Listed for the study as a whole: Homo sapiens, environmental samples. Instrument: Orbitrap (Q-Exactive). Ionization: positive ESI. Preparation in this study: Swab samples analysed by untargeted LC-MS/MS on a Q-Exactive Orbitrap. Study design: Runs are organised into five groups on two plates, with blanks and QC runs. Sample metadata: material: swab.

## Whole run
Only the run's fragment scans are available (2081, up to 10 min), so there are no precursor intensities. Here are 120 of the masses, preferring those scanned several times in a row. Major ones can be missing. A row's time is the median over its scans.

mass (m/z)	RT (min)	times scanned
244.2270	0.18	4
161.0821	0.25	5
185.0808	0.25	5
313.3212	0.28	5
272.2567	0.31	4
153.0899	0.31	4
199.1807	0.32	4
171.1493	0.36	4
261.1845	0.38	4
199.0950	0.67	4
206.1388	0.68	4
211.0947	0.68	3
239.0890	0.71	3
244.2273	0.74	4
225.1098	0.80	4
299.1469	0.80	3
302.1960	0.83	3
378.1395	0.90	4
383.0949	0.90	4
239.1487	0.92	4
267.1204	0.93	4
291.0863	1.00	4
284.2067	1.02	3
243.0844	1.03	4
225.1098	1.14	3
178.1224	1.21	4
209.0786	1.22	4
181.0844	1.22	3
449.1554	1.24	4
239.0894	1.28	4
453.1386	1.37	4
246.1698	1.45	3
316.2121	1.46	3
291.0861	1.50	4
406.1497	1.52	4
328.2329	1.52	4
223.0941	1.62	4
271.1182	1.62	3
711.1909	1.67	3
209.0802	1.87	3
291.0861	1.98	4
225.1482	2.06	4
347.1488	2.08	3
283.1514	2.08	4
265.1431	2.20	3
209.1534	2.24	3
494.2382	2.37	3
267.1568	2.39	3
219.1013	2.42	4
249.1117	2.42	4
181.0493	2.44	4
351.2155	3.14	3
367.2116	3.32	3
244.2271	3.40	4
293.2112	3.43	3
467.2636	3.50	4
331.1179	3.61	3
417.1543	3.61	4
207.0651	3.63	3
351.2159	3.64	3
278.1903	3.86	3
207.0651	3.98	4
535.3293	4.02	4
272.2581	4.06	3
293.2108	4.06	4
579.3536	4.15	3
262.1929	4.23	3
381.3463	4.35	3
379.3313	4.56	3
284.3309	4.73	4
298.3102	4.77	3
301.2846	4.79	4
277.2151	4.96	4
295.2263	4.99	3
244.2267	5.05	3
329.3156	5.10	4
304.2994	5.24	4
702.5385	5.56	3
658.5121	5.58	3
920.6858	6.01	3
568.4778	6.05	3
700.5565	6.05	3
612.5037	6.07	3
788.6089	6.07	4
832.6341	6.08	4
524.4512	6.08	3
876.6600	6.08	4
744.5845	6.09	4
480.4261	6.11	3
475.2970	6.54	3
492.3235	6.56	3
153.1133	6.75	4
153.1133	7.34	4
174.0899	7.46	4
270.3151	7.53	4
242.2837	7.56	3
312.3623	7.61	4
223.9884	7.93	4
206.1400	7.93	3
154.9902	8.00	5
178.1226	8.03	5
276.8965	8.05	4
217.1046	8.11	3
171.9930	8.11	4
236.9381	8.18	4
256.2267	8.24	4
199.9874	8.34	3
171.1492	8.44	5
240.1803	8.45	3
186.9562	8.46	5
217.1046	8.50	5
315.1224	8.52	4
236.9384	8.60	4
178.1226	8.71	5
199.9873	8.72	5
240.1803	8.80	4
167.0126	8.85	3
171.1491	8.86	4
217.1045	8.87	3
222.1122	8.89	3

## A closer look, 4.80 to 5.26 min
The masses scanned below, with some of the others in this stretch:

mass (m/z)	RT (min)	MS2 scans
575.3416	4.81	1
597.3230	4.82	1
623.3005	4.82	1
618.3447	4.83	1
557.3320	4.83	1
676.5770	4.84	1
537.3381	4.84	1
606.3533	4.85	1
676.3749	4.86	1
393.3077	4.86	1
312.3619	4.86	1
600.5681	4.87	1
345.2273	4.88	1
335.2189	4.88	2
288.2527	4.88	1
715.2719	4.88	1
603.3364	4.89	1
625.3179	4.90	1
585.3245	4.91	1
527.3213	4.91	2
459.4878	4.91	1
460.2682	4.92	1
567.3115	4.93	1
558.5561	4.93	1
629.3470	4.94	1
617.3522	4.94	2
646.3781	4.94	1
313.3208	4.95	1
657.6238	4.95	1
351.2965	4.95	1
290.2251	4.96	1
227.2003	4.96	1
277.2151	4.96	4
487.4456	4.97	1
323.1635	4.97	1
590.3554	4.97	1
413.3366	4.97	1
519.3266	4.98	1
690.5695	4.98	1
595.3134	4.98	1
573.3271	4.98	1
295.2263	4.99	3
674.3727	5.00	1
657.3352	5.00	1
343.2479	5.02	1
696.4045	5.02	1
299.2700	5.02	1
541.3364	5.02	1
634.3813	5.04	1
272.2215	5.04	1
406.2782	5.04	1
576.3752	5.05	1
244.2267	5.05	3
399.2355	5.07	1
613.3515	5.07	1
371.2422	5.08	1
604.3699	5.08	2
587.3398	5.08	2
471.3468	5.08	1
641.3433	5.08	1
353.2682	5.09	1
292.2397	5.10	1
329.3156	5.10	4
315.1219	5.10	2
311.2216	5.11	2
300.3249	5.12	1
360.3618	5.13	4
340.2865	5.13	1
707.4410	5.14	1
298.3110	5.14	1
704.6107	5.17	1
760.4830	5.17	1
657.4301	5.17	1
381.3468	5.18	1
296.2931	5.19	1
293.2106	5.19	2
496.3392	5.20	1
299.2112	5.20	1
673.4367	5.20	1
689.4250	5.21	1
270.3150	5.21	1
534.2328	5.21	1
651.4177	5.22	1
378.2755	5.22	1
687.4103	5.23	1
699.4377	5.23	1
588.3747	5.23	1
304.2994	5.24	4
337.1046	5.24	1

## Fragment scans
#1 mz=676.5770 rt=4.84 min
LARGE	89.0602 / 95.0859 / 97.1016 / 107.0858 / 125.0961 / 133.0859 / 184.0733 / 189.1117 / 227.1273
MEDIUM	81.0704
By mass alone: 133.0859 C6H13O3+, 125.0961 C8H13O+, 107.0858 C8H11+, 97.1016 C7H13+, 95.0859 C7H11+, 89.0602 C4H9O2+, 81.0704 C6H9+.

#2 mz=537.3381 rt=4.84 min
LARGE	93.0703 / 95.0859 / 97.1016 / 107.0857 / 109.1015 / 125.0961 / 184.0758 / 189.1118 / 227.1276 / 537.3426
Candidate ion formulas, none certain: C25H49N2O10+ 0.26. By mass alone: 125.0961 C8H13O+, 109.1015 C8H13+, 107.0857 C8H11+, 97.1016 C7H13+, 95.0859 C7H11+, 93.0703 C7H9+.

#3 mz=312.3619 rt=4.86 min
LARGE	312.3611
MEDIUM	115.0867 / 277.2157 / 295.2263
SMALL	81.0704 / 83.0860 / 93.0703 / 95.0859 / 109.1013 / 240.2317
By mass alone: 109.1013 C8H13+, 95.0859 C7H11+, 93.0703 C7H9+, 83.0860 C6H11+, 81.0704 C6H9+.

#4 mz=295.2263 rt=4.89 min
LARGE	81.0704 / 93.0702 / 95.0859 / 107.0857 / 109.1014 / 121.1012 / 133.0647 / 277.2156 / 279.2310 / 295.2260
The ion is C18H31O3+.
Assigned peaks: m/z 295.2260 C18H31O3+ (precursor); m/z 277.2156 C18H29O2+ (H2O lost); m/z 133.0647 C9H9O+; m/z 121.1012 C9H13+; m/z 109.1014 C8H13+; m/z 107.0857 C8H11+; m/z 95.0859 C7H11+; m/z 93.0702 C7H9+; m/z 81.0704 C6H9+

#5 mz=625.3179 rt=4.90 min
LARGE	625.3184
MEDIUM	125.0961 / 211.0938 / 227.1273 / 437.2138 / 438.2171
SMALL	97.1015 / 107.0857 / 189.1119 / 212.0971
Tentative composition C30H50NaO12+.
Assigned peaks: m/z 625.3184 C30H50NaO12+ (precursor); m/z 437.2138 C21H34NaO8+; m/z 227.1273 C12H19O4+; m/z 211.0938 C9H16NaO4+; m/z 189.1119 C9H17O4+; m/z 125.0961 C8H13O+; m/z 107.0857 C8H11+; m/z 97.1015 C7H13+

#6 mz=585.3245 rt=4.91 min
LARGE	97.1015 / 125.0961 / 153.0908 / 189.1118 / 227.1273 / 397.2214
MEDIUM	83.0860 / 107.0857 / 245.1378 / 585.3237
Tentative composition C30H49O11+.
Assigned peaks: m/z 585.3237 C30H49O11+ (precursor); m/z 397.2214 C21H33O7+; m/z 245.1378 C12H21O5+; m/z 227.1273 C12H19O4+; m/z 189.1118 C9H17O4+; m/z 153.0908 C9H13O2+; m/z 125.0961 C8H13O+; m/z 107.0857 C8H11+; m/z 97.1015 C7H13+; m/z 83.0860 C6H11+

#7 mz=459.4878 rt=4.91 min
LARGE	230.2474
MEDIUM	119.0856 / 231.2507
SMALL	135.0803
Tentative composition C28H63N2O2+.
Assigned peaks: m/z 230.2474 C14H32NO+

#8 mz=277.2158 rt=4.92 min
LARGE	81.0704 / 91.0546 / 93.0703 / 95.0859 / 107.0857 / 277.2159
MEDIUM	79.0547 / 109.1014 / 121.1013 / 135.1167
The ion is C18H29O2+. Possibly formed in the source.
Assigned peaks: m/z 277.2159 C18H29O2+ (precursor); m/z 135.1167 C10H15+; m/z 121.1013 C9H13+; m/z 109.1014 C8H13+; m/z 107.0857 C8H11+; m/z 95.0859 C7H11+; m/z 93.0703 C7H9+; m/z 91.0546 C7H7+; m/z 81.0704 C6H9+; m/z 79.0547 C6H7+

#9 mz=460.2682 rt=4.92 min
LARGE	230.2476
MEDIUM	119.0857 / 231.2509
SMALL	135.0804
Tentative composition C26H38NO6+. This scan alone may not settle the call.
Assigned peaks: m/z 230.2476 C14H32NO+; m/z 135.0804 C9H11O+; m/z 119.0857 C9H11+

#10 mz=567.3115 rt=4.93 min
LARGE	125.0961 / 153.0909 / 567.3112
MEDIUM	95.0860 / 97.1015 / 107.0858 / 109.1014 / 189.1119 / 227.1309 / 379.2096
By mass alone: 125.0961 C8H13O+, 109.1014 C8H13+, 107.0858 C8H11+, 97.1015 C7H13+, 95.0860 C7H11+.

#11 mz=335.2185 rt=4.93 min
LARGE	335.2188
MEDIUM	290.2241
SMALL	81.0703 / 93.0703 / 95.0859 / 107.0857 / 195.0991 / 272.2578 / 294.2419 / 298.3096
Tentative composition C18H32NaO4+. This scan alone may not settle the call.

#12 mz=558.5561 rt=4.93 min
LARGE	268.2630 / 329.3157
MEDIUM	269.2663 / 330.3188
Candidate ion formulas, none certain: C33H72N3O3+ 0.21.

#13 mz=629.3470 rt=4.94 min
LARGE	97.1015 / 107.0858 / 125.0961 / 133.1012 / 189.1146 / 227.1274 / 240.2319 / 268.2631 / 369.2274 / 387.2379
By mass alone: 133.1012 C10H13+, 125.0961 C8H13O+, 107.0858 C8H11+, 97.1015 C7H13+.

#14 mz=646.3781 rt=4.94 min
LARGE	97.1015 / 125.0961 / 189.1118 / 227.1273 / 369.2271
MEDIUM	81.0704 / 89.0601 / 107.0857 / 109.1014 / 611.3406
Tentative composition C32H56NO12+. This ion alone may not settle the call.
Assigned peaks: m/z 369.2271 C20H33O6+; m/z 227.1273 C12H19O4+; m/z 189.1118 C9H17O4+; m/z 125.0961 C8H13O+; m/z 109.1014 C8H13+; m/z 107.0857 C8H11+; m/z 97.1015 C7H13+; m/z 89.0601 C4H9O2+; m/z 81.0704 C6H9+

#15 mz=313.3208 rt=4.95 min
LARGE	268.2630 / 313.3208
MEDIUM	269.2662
[M+H]+ of C19H40N2O; probably N-[3-(dimethylamino)propyl]tetradecanamide, CCCCCCCCCCCCCC(=O)NCCCN(C)C or a near isomer. Class: Fatty Acyls.
Assigned peaks: m/z 313.3208 C19H41N2O+ (precursor); m/z 268.2630 C17H34NO+ (C2H7N lost)

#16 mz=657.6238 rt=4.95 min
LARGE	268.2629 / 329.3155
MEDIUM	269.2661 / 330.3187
Tentative composition C38H81N4O4+. Class: Fatty Acyls.
Assigned peaks: m/z 329.3155 C19H41N2O2+; m/z 268.2629 C17H34NO+

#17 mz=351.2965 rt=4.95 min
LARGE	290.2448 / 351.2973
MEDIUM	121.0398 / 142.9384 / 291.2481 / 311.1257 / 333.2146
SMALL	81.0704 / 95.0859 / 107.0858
By mass alone: 107.0858 C8H11+, 95.0859 C7H11+, 81.0704 C6H9+.

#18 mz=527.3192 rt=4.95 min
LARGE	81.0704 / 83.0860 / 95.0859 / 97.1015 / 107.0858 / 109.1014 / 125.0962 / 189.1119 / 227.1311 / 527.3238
By mass alone: 125.0962 C8H13O+, 109.1014 C8H13+, 107.0858 C8H11+, 97.1015 C7H13+, 95.0859 C7H11+, 83.0860 C6H11+, 81.0704 C6H9+.

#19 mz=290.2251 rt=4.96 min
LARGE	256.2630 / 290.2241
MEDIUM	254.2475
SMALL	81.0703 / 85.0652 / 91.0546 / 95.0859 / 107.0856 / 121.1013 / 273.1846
By mass alone: 95.0859 C7H11+, 81.0703 C6H9+.

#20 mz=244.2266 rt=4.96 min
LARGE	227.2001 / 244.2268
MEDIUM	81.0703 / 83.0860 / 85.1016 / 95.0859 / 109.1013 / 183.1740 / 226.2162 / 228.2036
The ion is C14H30NO2+. Class: Organonitrogen compounds.
Assigned peaks: m/z 244.2268 C14H30NO2+ (precursor); m/z 227.2001 C14H27O2+ (NH3 lost); m/z 226.2162 C14H28NO+ (H2O lost); m/z 183.1740 C12H23O+ (C2H7NO lost); m/z 109.1013 C8H13+; m/z 95.0859 C7H11+; m/z 85.1016 C6H13+; m/z 83.0860 C6H11+; m/z 81.0703 C6H9+

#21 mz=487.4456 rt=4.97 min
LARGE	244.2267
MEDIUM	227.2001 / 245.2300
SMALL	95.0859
The ion is C28H59N2O4+.
Assigned peaks: m/z 244.2267 C14H30NO2+; m/z 227.2001 C14H27O2+; m/z 95.0859 C7H11+

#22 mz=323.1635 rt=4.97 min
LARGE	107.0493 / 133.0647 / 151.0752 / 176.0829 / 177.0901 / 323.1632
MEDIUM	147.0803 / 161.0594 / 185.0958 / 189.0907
Candidate ion formulas, none certain: C21H23O3+ 0.80. Under C21H23O3+: assigned product ions: 189.0907 C12H13O2+, 185.0958 C13H13O+, 177.0901 C11H13O2+, 161.0594 C10H9O2+, 151.0752 C9H11O2+, 147.0803 C10H11O+, 133.0647 C9H9O+, 107.0493 C7H7O+.

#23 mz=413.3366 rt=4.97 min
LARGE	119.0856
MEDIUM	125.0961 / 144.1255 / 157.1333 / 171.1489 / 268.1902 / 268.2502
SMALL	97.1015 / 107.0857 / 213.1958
Ion C23H45N2O4+, likely [M+H]+ of C23H44N2O4; structure open. This scan alone may not settle the call.
Assigned peaks: m/z 268.1902 C15H26NO3+; m/z 213.1958 C12H25N2O+; m/z 171.1489 C9H19N2O+; m/z 157.1333 C8H17N2O+; m/z 125.0961 C8H13O+; m/z 119.0856 C9H11+; m/z 107.0857 C8H11+; m/z 97.1015 C7H13+

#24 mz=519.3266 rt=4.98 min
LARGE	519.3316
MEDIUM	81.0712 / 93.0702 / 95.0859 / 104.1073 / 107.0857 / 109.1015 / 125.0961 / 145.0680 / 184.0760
By mass alone: 125.0961 C8H13O+, 109.1015 C8H13+, 107.0857 C8H11+, 104.1073 C5H14NO+, 95.0859 C7H11+, 93.0702 C7H9+.

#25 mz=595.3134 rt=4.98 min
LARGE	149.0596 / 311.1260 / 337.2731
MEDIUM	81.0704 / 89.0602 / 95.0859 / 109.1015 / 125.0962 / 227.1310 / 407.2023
By mass alone: 125.0962 C8H13O+, 109.1015 C8H13+, 95.0859 C7H11+, 89.0602 C4H9O2+, 81.0704 C6H9+.

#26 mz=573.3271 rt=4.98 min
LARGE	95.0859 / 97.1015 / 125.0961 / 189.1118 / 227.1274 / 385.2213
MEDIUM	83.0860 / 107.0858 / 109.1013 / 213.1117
Tentative composition C29H49O11+. This ion alone may not settle the call.
Assigned peaks: m/z 385.2213 C20H33O7+; m/z 227.1274 C12H19O4+; m/z 213.1117 C11H17O4+; m/z 189.1118 C9H17O4+; m/z 125.0961 C8H13O+; m/z 109.1013 C8H13+; m/z 107.0858 C8H11+; m/z 97.1015 C7H13+; m/z 95.0859 C7H11+; m/z 83.0860 C6H11+

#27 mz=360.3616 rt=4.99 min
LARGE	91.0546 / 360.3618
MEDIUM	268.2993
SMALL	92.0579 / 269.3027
[M]+ of C25H46N: Cetalkonium, CCCCCCCCCCCCCCCC[N+](C)(C)Cc1ccccc1, or an isomer much like it. Class: Benzene and substituted derivatives.
Assigned peaks: m/z 360.3618 C25H46N+ (precursor); m/z 268.2993 C18H38N+ (C7H8 lost); m/z 91.0546 C7H7+
Chance of each structure for C25H46N [M]+: Cetalkonium, CCCCCCCCCCCCCCCC[N+](C)(C)Cc1ccccc1, p=0.47; other, p=0.53

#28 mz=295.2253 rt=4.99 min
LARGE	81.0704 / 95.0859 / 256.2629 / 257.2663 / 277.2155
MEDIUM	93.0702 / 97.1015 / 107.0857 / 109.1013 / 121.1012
The ion is C18H31O3+.
Assigned peaks: m/z 277.2155 C18H29O2+ (H2O lost); m/z 121.1012 C9H13+; m/z 109.1013 C8H13+; m/z 107.0857 C8H11+; m/z 97.1015 C7H13+; m/z 95.0859 C7H11+; m/z 93.0702 C7H9+; m/z 81.0704 C6H9+

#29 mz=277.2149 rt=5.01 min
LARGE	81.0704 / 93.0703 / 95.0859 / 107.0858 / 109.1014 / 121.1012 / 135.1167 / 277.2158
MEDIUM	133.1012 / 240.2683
The ion is C18H29O2+.
Assigned peaks: m/z 277.2158 C18H29O2+ (precursor); m/z 135.1167 C10H15+; m/z 133.1012 C10H13+; m/z 121.1012 C9H13+; m/z 109.1014 C8H13+; m/z 107.0858 C8H11+; m/z 95.0859 C7H11+; m/z 93.0703 C7H9+; m/z 81.0704 C6H9+

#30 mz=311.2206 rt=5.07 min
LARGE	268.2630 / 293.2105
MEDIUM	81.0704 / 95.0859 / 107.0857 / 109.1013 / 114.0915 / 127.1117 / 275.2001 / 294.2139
The ion is C18H31O4+. Class: Fatty Acyls.
Assigned peaks: m/z 293.2105 C18H29O3+ (H2O lost); m/z 275.2001 C18H27O2+ (2 H2O lost); m/z 127.1117 C8H15O+; m/z 109.1013 C8H13+; m/z 107.0857 C8H11+; m/z 95.0859 C7H11+; m/z 81.0704 C6H9+

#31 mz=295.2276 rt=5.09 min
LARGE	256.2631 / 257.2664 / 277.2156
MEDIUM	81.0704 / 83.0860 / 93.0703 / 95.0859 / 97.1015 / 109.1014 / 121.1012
Ion C18H31O3+, likely [M+H]+ of C18H30O3; structure open.
Assigned peaks: m/z 277.2156 C18H29O2+ (H2O lost); m/z 121.1012 C9H13+; m/z 109.1014 C8H13+; m/z 97.1015 C7H13+; m/z 95.0859 C7H11+; m/z 93.0703 C7H9+; m/z 83.0860 C6H11+; m/z 81.0704 C6H9+

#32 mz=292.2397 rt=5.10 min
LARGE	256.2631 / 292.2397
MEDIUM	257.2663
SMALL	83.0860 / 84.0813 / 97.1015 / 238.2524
Tentative composition C17H35KN+. This ion alone may not settle the call. Much of the strong signal is not assigned to this ion.

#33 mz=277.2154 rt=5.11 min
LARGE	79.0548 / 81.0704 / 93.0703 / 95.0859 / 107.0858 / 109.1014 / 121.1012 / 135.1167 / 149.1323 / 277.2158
Appears at about the same time as scan 31, and together they fit one molecule, C18H30O3, as [M+H]+ there and [M+H-H2O]+ here. So this ion is probably C18H29O2+.
Assigned peaks: m/z 277.2158 C18H29O2+ (precursor); m/z 149.1323 C11H17+; m/z 135.1167 C10H15+; m/z 121.1012 C9H13+; m/z 109.1014 C8H13+; m/z 107.0858 C8H11+; m/z 95.0859 C7H11+; m/z 93.0703 C7H9+; m/z 81.0704 C6H9+; m/z 79.0548 C6H7+

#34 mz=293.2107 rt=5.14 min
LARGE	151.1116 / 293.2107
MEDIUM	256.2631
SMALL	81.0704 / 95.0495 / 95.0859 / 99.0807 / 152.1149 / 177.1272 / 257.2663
The ion is C18H29O3+.
Assigned peaks: m/z 293.2107 C18H29O3+ (precursor); m/z 177.1272 C12H17O+; m/z 151.1116 C10H15O+; m/z 99.0807 C6H11O+; m/z 95.0859 C7H11+; m/z 95.0495 C6H7O+; m/z 81.0704 C6H9+

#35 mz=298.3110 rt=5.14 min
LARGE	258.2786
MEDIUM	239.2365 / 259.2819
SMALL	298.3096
The ion is C19H40NO+.
Assigned peaks: m/z 298.3096 C19H40NO+ (precursor); m/z 258.2786 C16H36NO+ (C3H4 lost); m/z 239.2365 C16H31O+ (C3H9N lost)

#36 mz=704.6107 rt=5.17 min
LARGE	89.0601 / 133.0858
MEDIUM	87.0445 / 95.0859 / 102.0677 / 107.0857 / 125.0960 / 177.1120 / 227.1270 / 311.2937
By mass alone: 133.0858 C6H13O3+, 125.0960 C8H13O+, 107.0857 C8H11+, 95.0859 C7H11+, 89.0601 C4H9O2+, 87.0445 C4H7O2+.

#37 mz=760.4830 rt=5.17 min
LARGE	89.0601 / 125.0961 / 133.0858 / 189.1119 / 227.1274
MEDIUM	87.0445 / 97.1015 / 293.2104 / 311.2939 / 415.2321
Ion C39H70NO13+, likely [M+NH4]+ of C39H66O13; structure open.
Assigned peaks: m/z 415.2321 C21H35O8+; m/z 311.2939 C20H39O2+; m/z 293.2104 C18H29O3+; m/z 227.1274 C12H19O4+; m/z 189.1119 C9H17O4+; m/z 133.0858 C6H13O3+; m/z 125.0961 C8H13O+; m/z 97.1015 C7H13+; m/z 89.0601 C4H9O2+; m/z 87.0445 C4H7O2+

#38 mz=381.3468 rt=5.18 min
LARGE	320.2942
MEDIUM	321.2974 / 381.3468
Tentatively CCCCCC=CCC=CCCCCCCCC(=O)NCCC[N+](C)(C)[O-] or a related isomer (C23H44N2O2, [M+H]+).
Assigned peaks: m/z 381.3468 C23H45N2O2+ (precursor); m/z 320.2942 C21H38NO+ (C2H7NO lost)

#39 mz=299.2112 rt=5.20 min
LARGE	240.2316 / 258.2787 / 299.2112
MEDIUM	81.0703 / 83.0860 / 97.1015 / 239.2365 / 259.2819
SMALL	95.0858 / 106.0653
By mass alone: 106.0653 C7H8N+, 97.1015 C7H13+, 95.0858 C7H11+, 83.0860 C6H11+, 81.0703 C6H9+.

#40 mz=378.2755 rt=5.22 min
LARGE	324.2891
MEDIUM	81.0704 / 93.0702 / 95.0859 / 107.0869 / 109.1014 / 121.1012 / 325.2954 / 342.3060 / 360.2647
Mass differences fit H2O to 360.2647. By mass alone: 121.1012 C9H13+, 109.1014 C8H13+, 95.0859 C7H11+, 93.0702 C7H9+, 81.0704 C6H9+.

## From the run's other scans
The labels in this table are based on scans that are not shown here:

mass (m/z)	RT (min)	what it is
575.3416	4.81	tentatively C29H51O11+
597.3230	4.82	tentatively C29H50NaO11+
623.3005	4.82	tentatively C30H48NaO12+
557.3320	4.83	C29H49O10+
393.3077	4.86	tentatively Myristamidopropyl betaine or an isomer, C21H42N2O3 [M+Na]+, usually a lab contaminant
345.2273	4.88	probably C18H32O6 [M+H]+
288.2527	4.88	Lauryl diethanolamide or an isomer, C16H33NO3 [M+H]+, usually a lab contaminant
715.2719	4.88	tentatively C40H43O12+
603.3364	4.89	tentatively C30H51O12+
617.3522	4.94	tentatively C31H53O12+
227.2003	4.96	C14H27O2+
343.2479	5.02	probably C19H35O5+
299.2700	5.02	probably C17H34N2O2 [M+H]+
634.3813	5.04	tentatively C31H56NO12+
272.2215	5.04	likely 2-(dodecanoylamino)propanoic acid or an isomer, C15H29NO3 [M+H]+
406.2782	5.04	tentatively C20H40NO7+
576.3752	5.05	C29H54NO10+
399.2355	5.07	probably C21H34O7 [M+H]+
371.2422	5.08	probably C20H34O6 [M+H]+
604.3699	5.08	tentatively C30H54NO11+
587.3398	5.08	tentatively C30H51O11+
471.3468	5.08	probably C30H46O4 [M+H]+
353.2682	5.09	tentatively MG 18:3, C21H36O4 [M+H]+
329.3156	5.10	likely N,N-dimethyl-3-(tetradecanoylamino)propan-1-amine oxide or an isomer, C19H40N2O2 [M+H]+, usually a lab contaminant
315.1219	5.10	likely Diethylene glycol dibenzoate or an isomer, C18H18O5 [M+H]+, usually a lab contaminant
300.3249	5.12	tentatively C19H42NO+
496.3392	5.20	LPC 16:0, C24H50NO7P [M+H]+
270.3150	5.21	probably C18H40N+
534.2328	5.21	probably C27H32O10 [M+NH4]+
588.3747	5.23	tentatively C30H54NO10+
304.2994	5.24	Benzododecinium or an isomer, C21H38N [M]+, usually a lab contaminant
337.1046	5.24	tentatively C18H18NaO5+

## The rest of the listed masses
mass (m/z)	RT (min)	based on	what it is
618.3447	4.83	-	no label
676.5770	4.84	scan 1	no label
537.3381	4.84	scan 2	no label
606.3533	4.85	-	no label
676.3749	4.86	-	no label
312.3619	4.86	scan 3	no label
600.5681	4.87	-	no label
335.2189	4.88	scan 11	tentatively C18H32NaO4+
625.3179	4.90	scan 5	tentatively C30H50NaO12+
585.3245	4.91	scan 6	tentatively C30H49O11+
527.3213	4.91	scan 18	no label
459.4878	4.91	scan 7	tentatively C28H63N2O2+
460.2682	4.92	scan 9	tentatively C26H38NO6+
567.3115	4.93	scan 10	no label
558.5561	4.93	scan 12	no label
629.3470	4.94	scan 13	no label
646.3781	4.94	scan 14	tentatively C32H56NO12+
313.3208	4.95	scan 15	likely N-[3-(dimethylamino)propyl]tetradecanamide or an isomer, C19H40N2O [M+H]+, usually a lab contaminant
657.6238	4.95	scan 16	tentatively C38H81N4O4+
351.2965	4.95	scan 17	no label
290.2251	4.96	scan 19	no label
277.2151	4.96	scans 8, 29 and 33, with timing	probably [M+H-H2O]+ of the molecule that gives 295.2263 (C18H30O3)
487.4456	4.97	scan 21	C28H59N2O4+
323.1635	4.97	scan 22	no label
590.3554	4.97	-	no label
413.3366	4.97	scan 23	probably C23H44N2O4 [M+H]+
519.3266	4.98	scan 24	no label
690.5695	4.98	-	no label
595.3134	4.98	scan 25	no label
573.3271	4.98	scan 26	tentatively C29H49O11+
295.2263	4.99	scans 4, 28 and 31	probably C18H30O3 [M+H]+
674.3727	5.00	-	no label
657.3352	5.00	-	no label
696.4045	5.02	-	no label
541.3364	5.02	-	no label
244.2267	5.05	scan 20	C14H30NO2+
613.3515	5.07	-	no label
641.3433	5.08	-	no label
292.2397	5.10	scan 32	tentatively C17H35KN+ (the spectrum may be mixed)
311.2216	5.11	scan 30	C18H31O4+
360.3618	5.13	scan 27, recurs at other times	Cetalkonium or an isomer, C25H46N [M]+, usually a lab contaminant (perhaps background, or a peak's tail)
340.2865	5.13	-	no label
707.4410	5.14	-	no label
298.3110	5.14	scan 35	C19H40NO+
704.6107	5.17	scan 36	no label
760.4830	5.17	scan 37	probably C39H66O13 [M+NH4]+
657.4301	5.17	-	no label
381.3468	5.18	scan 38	tentatively CCCCCC=CCC=CCCCCCCCC(=O)NCCC[N+](C)(C)[O-] or an isomer, C23H44N2O2 [M+H]+, usually a lab contaminant
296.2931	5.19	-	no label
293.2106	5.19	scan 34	C18H29O3+
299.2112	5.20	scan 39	no label
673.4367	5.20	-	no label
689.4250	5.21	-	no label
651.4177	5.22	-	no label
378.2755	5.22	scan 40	no label
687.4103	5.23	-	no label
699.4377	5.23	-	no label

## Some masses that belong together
- At 4.99 min, 2 masses probably come from one molecule, C18H30O3: 295.2263 [M+H]+ and 277.2151 [M+H-H2O]+.